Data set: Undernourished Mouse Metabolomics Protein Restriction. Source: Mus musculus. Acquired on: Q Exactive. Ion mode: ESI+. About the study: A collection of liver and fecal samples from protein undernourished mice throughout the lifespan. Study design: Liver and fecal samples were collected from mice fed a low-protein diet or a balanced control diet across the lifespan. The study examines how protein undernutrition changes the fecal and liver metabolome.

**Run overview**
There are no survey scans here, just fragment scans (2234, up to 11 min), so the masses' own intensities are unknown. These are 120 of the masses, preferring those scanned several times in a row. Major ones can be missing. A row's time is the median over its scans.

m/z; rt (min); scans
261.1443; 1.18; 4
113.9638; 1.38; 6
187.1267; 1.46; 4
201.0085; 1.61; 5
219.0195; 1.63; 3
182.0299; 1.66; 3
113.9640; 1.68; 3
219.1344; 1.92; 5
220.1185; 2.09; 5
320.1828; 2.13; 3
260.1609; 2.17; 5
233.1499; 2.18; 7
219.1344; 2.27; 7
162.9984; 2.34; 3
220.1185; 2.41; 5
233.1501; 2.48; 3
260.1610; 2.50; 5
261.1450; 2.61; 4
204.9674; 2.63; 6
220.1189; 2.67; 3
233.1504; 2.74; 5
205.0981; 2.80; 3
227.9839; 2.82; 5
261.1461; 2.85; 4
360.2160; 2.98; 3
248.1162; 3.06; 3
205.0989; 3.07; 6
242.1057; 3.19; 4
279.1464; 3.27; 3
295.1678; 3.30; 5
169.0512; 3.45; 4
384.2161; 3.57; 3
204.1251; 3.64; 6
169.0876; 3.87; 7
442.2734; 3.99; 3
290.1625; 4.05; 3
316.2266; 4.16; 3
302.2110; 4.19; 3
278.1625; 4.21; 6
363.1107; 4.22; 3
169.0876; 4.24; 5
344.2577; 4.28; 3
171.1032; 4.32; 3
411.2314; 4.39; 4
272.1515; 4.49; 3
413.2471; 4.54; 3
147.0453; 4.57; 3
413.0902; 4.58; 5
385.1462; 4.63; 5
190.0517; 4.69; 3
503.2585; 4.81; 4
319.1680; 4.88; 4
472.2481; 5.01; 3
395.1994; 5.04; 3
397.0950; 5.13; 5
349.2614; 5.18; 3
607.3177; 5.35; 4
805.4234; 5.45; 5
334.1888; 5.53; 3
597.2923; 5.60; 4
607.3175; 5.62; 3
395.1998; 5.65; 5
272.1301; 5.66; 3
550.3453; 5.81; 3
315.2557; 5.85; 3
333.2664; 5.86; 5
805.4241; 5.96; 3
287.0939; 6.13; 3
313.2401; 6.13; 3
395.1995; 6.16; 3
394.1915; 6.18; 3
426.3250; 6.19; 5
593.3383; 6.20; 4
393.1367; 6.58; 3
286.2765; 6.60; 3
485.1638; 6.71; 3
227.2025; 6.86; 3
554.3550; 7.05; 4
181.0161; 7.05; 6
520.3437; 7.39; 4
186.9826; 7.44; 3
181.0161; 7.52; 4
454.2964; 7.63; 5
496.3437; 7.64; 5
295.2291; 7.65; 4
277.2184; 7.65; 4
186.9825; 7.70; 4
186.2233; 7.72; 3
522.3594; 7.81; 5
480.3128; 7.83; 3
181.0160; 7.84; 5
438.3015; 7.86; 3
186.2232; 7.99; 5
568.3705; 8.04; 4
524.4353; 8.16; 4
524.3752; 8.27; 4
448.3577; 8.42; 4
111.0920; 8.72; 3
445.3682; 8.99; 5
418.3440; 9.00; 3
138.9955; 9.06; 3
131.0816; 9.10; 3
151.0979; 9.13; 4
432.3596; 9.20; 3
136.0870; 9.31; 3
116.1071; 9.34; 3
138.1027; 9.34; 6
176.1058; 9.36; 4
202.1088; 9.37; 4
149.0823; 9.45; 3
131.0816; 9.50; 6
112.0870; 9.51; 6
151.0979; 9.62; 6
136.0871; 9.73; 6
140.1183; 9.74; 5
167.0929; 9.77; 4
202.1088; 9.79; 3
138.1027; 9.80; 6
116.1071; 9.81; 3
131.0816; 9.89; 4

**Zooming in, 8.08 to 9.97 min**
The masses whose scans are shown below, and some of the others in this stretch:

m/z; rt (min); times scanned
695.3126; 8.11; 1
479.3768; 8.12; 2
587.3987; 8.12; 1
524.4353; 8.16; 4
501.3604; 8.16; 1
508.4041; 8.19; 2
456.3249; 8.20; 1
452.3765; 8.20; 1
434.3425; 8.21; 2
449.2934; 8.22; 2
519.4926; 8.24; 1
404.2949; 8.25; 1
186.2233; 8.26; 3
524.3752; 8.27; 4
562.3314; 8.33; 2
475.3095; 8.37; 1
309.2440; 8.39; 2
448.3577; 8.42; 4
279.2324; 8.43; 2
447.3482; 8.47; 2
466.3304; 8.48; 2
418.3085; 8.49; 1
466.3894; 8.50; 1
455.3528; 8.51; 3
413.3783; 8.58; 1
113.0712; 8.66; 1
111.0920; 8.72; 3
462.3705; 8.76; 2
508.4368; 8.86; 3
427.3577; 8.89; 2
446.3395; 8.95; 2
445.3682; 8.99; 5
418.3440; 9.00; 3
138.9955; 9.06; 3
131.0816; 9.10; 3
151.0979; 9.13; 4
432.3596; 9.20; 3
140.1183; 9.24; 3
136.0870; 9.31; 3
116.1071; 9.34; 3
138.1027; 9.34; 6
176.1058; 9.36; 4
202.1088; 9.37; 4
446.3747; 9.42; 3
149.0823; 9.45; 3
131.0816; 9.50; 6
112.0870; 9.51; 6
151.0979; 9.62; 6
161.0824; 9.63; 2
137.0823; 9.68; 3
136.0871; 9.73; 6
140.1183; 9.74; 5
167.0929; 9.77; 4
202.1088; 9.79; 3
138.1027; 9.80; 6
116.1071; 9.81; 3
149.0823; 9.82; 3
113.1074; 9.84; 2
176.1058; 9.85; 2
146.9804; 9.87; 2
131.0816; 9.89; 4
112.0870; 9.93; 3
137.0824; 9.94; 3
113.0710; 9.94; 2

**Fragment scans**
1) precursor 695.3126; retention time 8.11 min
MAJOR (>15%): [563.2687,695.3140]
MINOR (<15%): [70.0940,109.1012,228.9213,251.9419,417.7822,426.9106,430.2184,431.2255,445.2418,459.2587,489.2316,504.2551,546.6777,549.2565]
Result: Tentative composition C39H43N4O8+.
Structure candidates for C39H42N4O8 [M+H]+, most likely first: C=Cc1c(C)c2cc3[nH]c(cc4nc(cc5nc(cc1[nH]2)C(C)=C5CCC(=O)OC1OC(CO)C(O)C1O)C(CCC(=O)O)=C4C)c(C)c3C=C: 0.25 | C=CC1=C(C)C2=CC3=NC(=CC4=NC(=CC5=NC(=CC1=N2)C(C)=C5CC)C(C)=C4CCC(=O)O)C(CCC(=O)OC1OCC(O)C(O)C1O)=C3C (in silico): 0.04 | none of these: 0.71
Fragment ions: 430.2184 = C31H28NO+ | 563.2687 = C34H35N4O4+ (C5H8O4 lost) | 695.3140 = precursor

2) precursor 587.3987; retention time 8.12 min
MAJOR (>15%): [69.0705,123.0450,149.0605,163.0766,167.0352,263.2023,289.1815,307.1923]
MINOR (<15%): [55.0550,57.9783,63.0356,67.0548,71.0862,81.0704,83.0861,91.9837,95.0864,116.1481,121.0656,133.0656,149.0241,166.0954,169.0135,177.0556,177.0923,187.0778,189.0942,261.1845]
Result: [M+H]+ of C35H54O7; a weak lead is Integracin B, CCCC(O)CCCCCCCc1cc(O)cc(O)c1C(=O)OC(CCC)CCCCCCCc1cc(O)cc(O)c1 or something close to it. Class: Benzene and substituted derivatives.
Fragment ions: 55.0550 = C4H7+ | 67.0548 = C5H7+ | 69.0705 = C5H9+ | 71.0862 = C5H11+ | 81.0704 = C6H9+ | 83.0861 = C6H11+ | 95.0864 = C7H11+ | 121.0656 = C8H9O+ | 123.0450 = C7H7O2+ | 133.0656 = C9H9O+ | 149.0241 = C8H5O3+ | 149.0605 = C9H9O2+ | 163.0766 = C10H11O2+ | 167.0352 = C8H7O4+ | 169.0135 = C7H5O5+ | 177.0556 = C10H9O3+ | 177.0923 = C11H13O2+ | 263.2023 = C17H27O2+ | 289.1815 = C18H25O3+ | 307.1923 = C18H27O4+

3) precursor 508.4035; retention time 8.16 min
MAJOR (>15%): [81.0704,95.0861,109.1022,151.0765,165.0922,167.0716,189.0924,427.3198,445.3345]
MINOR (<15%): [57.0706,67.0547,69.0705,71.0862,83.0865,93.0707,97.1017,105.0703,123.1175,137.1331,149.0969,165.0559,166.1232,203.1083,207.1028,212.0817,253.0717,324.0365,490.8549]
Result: Ion C30H54NO5+, likely [M+NH4]+ of C30H50O5; structure open. A better scan would help confirm this.
Fragment ions: 57.0706 = C4H9+ | 67.0547 = C5H7+ | 69.0705 = C5H9+ | 71.0862 = C5H11+ | 81.0704 = C6H9+ | 83.0865 = C6H11+ | 93.0707 = C7H9+ | 95.0861 = C7H11+ | 97.1017 = C7H13+ | 105.0703 = C8H9+ | 109.1022 = C8H13+ | 123.1175 = C9H15+ | 137.1331 = C10H17+ | 149.0969 = C10H13O+ | 151.0765 = C9H11O2+ | 165.0559 = C9H9O3+ | 165.0922 = C10H13O2+ | 166.1232 = C10H16NO+ | 167.0716 = C9H11O3+ | 189.0924 = C12H13O2+ | 203.1083 = C13H15O2+ | 207.1028 = C12H15O3+ | 445.3345 = C28H45O4+

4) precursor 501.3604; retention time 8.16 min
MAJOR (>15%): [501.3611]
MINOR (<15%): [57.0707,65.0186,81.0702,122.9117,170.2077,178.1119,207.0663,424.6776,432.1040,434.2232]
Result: Composition C29H50NaO5+; not identified further. Another ion of the same compound would help confirm this.

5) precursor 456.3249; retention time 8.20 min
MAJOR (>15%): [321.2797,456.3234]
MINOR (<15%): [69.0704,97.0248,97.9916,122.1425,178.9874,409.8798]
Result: Tentative composition C27H42N3O3+. A better scan would help confirm this.
Structure candidates for C27H41N3O3 [M+H]+, most likely first: CC(=O)Nc1cnn(CC(=O)C2CCC3C4CCC5CC(C)(O)CCC5(C)C4CCC23C)c1: 0.10 | CC1(O)CCC2C(CCC3C2CCC2(C)C(C(=O)Cn4cnn(CC5CC5)c4=O)CCC32)C1: 0.03 | CNC(=O)c1cnn(CC(=O)C2CCC3C4CCC5CC(C)(O)CCC5(C)C4CCC23C)c1: 0.03 | none of these: 0.84
Fragment ions: 69.0704 = C5H9+ | 456.3234 = precursor

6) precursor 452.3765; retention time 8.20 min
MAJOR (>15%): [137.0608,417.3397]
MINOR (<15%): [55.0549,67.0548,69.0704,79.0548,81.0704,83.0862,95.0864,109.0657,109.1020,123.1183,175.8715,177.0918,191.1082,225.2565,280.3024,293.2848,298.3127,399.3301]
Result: Tentative composition C27H50NO4+.
Fragment ions: 69.0704 = C5H9+ | 81.0704 = C6H9+ | 95.0864 = C7H11+ | 109.0657 = C7H9O+ | 137.0608 = C8H9O2+ | 177.0918 = C11H13O2+ | 280.3024 = C19H38N+ (C8H12O4 lost) | 298.3127 = C19H40NO+ (C8H10O3 lost) | 399.3301 = C27H43O2+ (2 H2O + NH3 lost) | 417.3397 = C27H45O3+ (H2O + NH3 lost)

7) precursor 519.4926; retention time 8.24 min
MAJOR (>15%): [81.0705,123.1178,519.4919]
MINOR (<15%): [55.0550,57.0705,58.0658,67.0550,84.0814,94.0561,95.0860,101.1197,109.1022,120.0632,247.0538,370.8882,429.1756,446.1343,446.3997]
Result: Ion C33H63N2O2+, likely [M+H]+ of C33H62N2O2; structure open.
Structure candidates for C33H62N2O2 [M+H]+, most likely first: CCCCCCCCCCCCCCCCCCCCC1CC(=O)N(C2CC(C)(C)NC(C)(C)C2)C1=O (in silico): 0.19 | CCCCCCCCCCC1(CCCCCCCCCC)CC(=O)N(C2CC(C)(C)NC(C)(C)C2)C1=O: 0.05 | none of these: 0.76
Fragment ions: 55.0550 = C4H7+ | 57.0705 = C4H9+ | 58.0658 = C3H8N+ | 67.0550 = C5H7+ | 81.0705 = C6H9+ | 84.0814 = C5H10N+ | 95.0860 = C7H11+ | 109.1022 = C8H13+ | 123.1178 = C9H15+ | 519.4919 = precursor

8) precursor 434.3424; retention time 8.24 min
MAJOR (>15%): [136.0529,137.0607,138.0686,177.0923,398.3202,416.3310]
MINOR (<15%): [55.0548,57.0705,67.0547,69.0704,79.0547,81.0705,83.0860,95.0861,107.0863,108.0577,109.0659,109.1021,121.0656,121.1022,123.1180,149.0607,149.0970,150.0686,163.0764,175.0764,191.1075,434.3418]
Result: Neutral losses: H2O to 416.3310, 2 H2O to 398.3202. Ranked ion formulas (unconfirmed): C25H44N3O3+ 0.72. Top candidate: [M+H]+ of C25H43N3O3. If C25H44N3O3+: peaks explained: 416.3310 C25H42N3O2+, 398.3202 C25H40N3O+, 191.1075 C12H15O2+, 177.0923 C11H13O2+, 175.0764 C11H11O2+, 163.0764 C10H11O2+, 149.0970 C10H13O+, 137.0607 C8H9O2+, 121.0656 C8H9O+, 109.1021 C8H13+, 109.0659 C7H9O+, 95.0861 C7H11+, 81.0705 C6H9+, 69.0704 C5H9+. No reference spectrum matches.

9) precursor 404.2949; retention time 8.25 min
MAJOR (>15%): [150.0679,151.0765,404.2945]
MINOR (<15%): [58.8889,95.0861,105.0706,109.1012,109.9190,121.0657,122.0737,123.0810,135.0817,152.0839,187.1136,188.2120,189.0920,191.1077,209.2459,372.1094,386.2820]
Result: Ranked ion formulas (unconfirmed): C23H38N3O3+ 0.79. Top candidate: [M+H]+ of C23H37N3O3. If C23H38N3O3+: fragments: 386.2820 C23H36N3O2+, 191.1077 C12H15O2+, 189.0920 C12H13O2+, 187.1136 C13H15O+, 151.0765 C9H11O2+, 150.0679 C7H8N3O+, 135.0817 C9H11O+, 123.0810 C8H11O+, 105.0706 C8H9+, 95.0861 C7H11+. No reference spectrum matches.

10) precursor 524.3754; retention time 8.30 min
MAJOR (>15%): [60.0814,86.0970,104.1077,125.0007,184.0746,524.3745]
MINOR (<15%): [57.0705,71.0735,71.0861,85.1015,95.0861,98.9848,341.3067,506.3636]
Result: Level 3: LPC 18:0 | C26H54NO7P | [M+H]+.
Fragment ions: 60.0814 = C3H10N+ | 86.0970 = C5H12N+ | 104.1077 = C5H14NO+ | 125.0007 = C2H6O4P+ | 184.0746 = C5H15NO4P+ | 506.3636 = C26H53NO6P+ (H2O lost) | 524.3745 = precursor

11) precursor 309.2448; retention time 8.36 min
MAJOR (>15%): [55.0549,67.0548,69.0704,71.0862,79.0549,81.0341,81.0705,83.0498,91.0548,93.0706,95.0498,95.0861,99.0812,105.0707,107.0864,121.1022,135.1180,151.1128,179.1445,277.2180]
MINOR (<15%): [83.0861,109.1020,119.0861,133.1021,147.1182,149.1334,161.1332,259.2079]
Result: A weak lead: FA 18:3;O methyl ester, C19H32O3, [M+H]+.
Fragment ions: 55.0549 = C4H7+ | 67.0548 = C5H7+ | 69.0704 = C5H9+ | 71.0862 = C5H11+ | 79.0549 = C6H7+ | 81.0341 = C5H5O+ | 81.0705 = C6H9+ | 83.0498 = C5H7O+ | 83.0861 = C6H11+ | 91.0548 = C7H7+ | 93.0706 = C7H9+ | 95.0498 = C6H7O+ | 95.0861 = C7H11+ | 99.0812 = C6H11O+ | 105.0707 = C8H9+ | 107.0864 = C8H11+ | 109.1020 = C8H13+ | 119.0861 = C9H11+ (C10H22O3 lost) | 121.1022 = C9H13+ (C10H20O3 lost) | 133.1021 = C10H13+ (C9H20O3 lost) | 135.1180 = C10H15+ (C9H18O3 lost) | 147.1182 = C11H15+ (C8H18O3 lost) | 149.1334 = C11H17+ (C8H16O3 lost) | 151.1128 = C10H15O+ (C9H18O2 lost) | 161.1332 = C12H17+ (C7H16O3 lost) | 179.1445 = C12H19O+ (C7H14O2 lost) | 259.2079 = C18H27O+ | 277.2180 = C18H29O2+ (CH4O lost)

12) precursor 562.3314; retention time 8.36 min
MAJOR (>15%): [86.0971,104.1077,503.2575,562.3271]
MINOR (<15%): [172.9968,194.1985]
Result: Comes out with scan 10, and together they fit one molecule, C26H54NO7P, as [M+H]+ there and [M+K]+ here. A weak lead: LPC 18:0, C26H54NO7P, [M+K]+.
Fragment ions: 86.0971 = C5H12N+ | 104.1077 = C5H14NO+ | 503.2575 = C23H45KO7P+ (C3H9N lost) | 562.3271 = precursor

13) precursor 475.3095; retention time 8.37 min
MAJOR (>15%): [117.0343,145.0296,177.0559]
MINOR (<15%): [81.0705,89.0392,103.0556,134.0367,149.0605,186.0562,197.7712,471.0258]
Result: [M+H]+ of C28H42O6; a weak lead is COc1cc(C=CC(=O)OCCCCCCCCC=CCCCCCCCC(=O)O)ccc1O or something close to it.
Structure candidates for C28H42O6 [M+H]+, most likely first: COc1cc(C=CC(=O)OCCCCCCCCC=CCCCCCCCC(=O)O)ccc1O: 0.24 | COC(=O)C=CCCCCCCCCCCCCCCOC(=O)C=Cc1ccc(O)c(OC)c1: 0.12 | CCCCCCC(CC=CCCCCCCCC(=O)O)OC(=O)C=Cc1ccc(O)c(OC)c1: 0.07 | none of these: 0.57
Fragment ions: 89.0392 = C7H5+ | 117.0343 = C8H5O+ | 145.0296 = C9H5O2+ | 149.0605 = C9H9O2+ | 177.0559 = C10H9O3+

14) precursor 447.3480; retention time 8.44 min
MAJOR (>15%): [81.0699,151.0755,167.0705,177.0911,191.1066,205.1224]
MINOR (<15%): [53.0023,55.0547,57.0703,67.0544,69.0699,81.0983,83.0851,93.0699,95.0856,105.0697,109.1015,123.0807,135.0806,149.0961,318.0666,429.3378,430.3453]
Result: Low-mass fragments fit 109.1015 C8H13+, 95.0856 C7H11+, 93.0699 C7H9+, 81.0699 C6H9+, 69.0699 C5H9+, 67.0544 C5H7+, 55.0547 C4H7+. No formula scored well. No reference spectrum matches.

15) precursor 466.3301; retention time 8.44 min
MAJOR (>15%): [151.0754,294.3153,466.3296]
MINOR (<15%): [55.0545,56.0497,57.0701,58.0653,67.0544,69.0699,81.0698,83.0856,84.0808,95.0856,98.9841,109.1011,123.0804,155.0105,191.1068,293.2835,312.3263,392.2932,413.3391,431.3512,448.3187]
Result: Tentative composition C23H49NO6P+. A better scan would help confirm this.

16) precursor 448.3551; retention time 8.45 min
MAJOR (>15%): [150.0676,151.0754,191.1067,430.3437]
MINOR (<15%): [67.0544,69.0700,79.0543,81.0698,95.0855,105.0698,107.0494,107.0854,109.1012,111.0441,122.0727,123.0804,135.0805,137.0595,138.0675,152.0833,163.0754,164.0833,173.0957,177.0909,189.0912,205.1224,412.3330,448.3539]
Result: Tentative composition C28H47O4+. What was isolated is the M+1 isotope of that ion.

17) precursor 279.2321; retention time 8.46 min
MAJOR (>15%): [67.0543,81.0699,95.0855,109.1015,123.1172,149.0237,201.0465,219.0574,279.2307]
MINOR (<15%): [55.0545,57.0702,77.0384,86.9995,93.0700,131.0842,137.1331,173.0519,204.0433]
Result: Composition C18H31O2+; not identified further.

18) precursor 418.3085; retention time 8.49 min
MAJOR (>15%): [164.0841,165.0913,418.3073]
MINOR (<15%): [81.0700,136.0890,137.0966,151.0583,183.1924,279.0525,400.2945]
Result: Low-mass fragments fit 81.0700 C6H9+. Ranked ion formulas (unconfirmed): C24H40N3O3+ 0.22. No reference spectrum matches.

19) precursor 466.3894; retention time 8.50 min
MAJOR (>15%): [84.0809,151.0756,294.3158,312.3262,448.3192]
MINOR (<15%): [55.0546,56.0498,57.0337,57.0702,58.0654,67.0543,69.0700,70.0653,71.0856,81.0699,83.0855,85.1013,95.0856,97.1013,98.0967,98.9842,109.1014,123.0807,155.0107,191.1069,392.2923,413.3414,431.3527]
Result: Low-mass fragments fit 95.0856 C7H11+, 84.0809 C5H10N+, 69.0700 C5H9+, 55.0546 C4H7+. Possible markers: 84.0809 (lysine or pipecolate immonium). No formula scored well. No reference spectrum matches.

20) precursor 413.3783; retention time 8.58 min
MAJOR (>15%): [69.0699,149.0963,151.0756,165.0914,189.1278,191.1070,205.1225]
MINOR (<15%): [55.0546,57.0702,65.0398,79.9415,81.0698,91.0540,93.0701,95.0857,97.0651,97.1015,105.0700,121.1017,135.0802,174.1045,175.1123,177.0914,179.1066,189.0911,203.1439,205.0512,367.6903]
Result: Composition C29H49O+; not identified further. Class: Prenol lipids.
Fragment ions: 55.0546 = C4H7+ | 57.0702 = C4H9+ | 65.0398 = C5H5+ | 69.0699 = C5H9+ | 81.0698 = C6H9+ | 91.0540 = C7H7+ | 93.0701 = C7H9+ | 95.0857 = C7H11+ | 97.0651 = C6H9O+ | 97.1015 = C7H13+ | 105.0700 = C8H9+ | 121.1017 = C9H13+ | 149.0963 = C10H13O+ | 174.1045 = C12H14O+• | 175.1123 = C12H15O+ | 189.1278 = C13H17O+ | 203.1439 = C14H19O+

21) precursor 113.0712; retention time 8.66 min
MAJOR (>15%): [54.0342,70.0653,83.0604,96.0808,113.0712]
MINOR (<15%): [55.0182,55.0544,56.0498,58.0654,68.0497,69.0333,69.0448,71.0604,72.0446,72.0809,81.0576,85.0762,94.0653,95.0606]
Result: Ion C5H9N2O+, likely [M+H]+ of C5H8N2O; structure open.
Fragment ions: 54.0342 = C3H4N+ (C2H5NO lost) | 56.0498 = C3H6N+ (C2H3NO lost) | 58.0654 = C3H8N+ (C2HNO lost) | 70.0653 = C4H8N+ (HNCO lost) | 71.0604 = C3H7N2+ (C2H2O lost) | 83.0604 = C4H7N2+ (CH2O lost) | 85.0762 = C4H9N2+ (CO lost) | 95.0606 = C5H7N2+ (H2O lost) | 113.0712 = precursor

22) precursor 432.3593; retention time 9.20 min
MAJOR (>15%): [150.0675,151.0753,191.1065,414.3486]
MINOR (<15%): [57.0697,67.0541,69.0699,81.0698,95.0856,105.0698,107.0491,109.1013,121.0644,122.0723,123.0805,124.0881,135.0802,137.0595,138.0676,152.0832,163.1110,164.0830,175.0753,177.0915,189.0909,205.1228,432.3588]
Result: Tentative composition C28H47O3+. What was isolated is the M+1 isotope of that ion.

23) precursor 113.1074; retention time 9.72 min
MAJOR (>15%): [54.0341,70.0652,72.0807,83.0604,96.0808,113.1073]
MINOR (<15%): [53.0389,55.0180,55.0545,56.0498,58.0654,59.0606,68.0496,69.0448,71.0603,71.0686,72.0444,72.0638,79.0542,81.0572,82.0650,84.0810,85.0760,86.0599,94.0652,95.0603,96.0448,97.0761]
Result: Ion C6H13N2+, likely [M+H]+ of C6H12N2; structure open.
Fragment ions: 54.0341 = C3H4N+ (C3H9N lost) | 56.0498 = C3H6N+ (C3H7N lost) | 58.0654 = C3H8N+ (C3H5N lost) | 68.0496 = C4H6N+ (C2H7N lost) | 69.0448 = C3H5N2+ (C3H8 lost) | 70.0652 = C4H8N+ (C2H5N lost) | 71.0603 = C3H7N2+ (C3H6 lost) | 72.0807 = C4H10N+ (C2H3N lost) | 83.0604 = C4H7N2+ (C2H6 lost) | 85.0760 = C4H9N2+ (C2H4 lost) | 96.0808 = C6H10N+ (NH3 lost) | 113.1073 = precursor

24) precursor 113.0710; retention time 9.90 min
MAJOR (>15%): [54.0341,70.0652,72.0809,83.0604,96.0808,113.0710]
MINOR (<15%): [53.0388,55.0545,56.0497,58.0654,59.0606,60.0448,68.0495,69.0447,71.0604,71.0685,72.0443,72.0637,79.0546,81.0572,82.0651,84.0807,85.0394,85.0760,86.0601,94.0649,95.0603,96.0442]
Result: Ion C5H9N2O+, likely [M+H]+ of C5H8N2O; structure open.
Fragment ions: 54.0341 = C3H4N+ (C2H5NO lost) | 55.0545 = C4H7+ (CH2N2O lost) | 56.0497 = C3H6N+ (C2H3NO lost) | 58.0654 = C3H8N+ (C2HNO lost) | 68.0495 = C4H6N+ (CH3NO lost) | 69.0447 = C3H5N2+ (C2H4O lost) | 70.0652 = C4H8N+ (HNCO lost) | 71.0604 = C3H7N2+ (C2H2O lost) | 72.0443 = C3H6NO+ (C2H3N lost) | 83.0604 = C4H7N2+ (CH2O lost) | 85.0760 = C4H9N2+ (CO lost) | 95.0603 = C5H7N2+ (H2O lost) | 113.0710 = precursor

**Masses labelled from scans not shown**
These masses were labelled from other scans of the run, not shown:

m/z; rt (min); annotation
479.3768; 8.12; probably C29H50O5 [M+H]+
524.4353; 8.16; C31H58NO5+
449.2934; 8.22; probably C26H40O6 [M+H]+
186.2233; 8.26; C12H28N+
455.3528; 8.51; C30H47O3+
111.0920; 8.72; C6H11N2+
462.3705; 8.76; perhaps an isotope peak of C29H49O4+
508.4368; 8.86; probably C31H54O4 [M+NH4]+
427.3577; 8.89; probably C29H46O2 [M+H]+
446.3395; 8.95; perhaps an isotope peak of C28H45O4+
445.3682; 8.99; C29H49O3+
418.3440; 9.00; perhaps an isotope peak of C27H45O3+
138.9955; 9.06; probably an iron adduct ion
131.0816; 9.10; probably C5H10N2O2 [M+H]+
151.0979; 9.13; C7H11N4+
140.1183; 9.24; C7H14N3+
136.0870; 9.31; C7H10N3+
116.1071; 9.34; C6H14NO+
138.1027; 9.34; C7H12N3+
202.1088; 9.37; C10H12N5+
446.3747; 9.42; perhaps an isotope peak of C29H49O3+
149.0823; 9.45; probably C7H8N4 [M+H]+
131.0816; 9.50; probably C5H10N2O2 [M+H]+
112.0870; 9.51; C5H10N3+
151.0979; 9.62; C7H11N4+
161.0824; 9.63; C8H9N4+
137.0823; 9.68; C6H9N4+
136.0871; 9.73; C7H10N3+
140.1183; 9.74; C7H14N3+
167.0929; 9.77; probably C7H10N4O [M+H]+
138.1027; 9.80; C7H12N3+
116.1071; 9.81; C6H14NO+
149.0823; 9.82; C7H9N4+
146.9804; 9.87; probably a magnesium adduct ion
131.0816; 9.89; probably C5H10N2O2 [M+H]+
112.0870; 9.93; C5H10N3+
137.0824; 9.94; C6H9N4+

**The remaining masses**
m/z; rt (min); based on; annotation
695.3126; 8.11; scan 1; tentatively C39H43N4O8+
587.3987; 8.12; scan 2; tentatively Integracin B or an isomer, C35H54O7 [M+H]+
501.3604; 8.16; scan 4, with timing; probably [M+Na]+ of the molecule that gives 479.3768 (C29H50O5)
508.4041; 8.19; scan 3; probably C30H50O5 [M+NH4]+
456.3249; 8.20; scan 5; tentatively C27H42N3O3+
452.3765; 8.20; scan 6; tentatively C27H50NO4+
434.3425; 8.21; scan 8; no label
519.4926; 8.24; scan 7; probably C33H62N2O2 [M+H]+
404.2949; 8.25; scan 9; no label
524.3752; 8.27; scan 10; LPC 18:0, C26H54NO7P [M+H]+
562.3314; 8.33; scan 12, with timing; probably [M+K]+ of the molecule that gives 524.3752 (LPC 18:0)
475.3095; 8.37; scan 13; tentatively COc1cc(C=CC(=O)OCCCCCCCCC=CCCCCCCCC(=O)O)ccc1O or an isomer, C28H42O6 [M+H]+
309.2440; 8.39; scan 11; tentatively FA 18:3;O methyl ester, C19H32O3 [M+H]+
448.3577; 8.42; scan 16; perhaps an isotope peak of C28H47O4+
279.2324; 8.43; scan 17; probably C18H31O2+
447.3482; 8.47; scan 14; no label
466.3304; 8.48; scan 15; tentatively C23H49NO6P+
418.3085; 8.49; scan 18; no label
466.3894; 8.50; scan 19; no label
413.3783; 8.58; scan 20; C29H49O+
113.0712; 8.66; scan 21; probably C5H8N2O [M+H]+
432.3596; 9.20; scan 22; perhaps an isotope peak of C28H47O3+
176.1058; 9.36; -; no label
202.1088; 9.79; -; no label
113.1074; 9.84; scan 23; probably C6H12N2 [M+H]+
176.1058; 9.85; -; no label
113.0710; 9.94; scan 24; probably C5H8N2O [M+H]+

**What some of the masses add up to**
- At 8.12 min, 2 masses probably come from one molecule, C29H50O5: 479.3768 [M+H]+ and 501.3604 [M+Na]+.
- At 8.27 min, 2 masses probably come from one molecule, LPC 18:0 (C26H54NO7P): 524.3752 [M+H]+ and 562.3314 [M+K]+.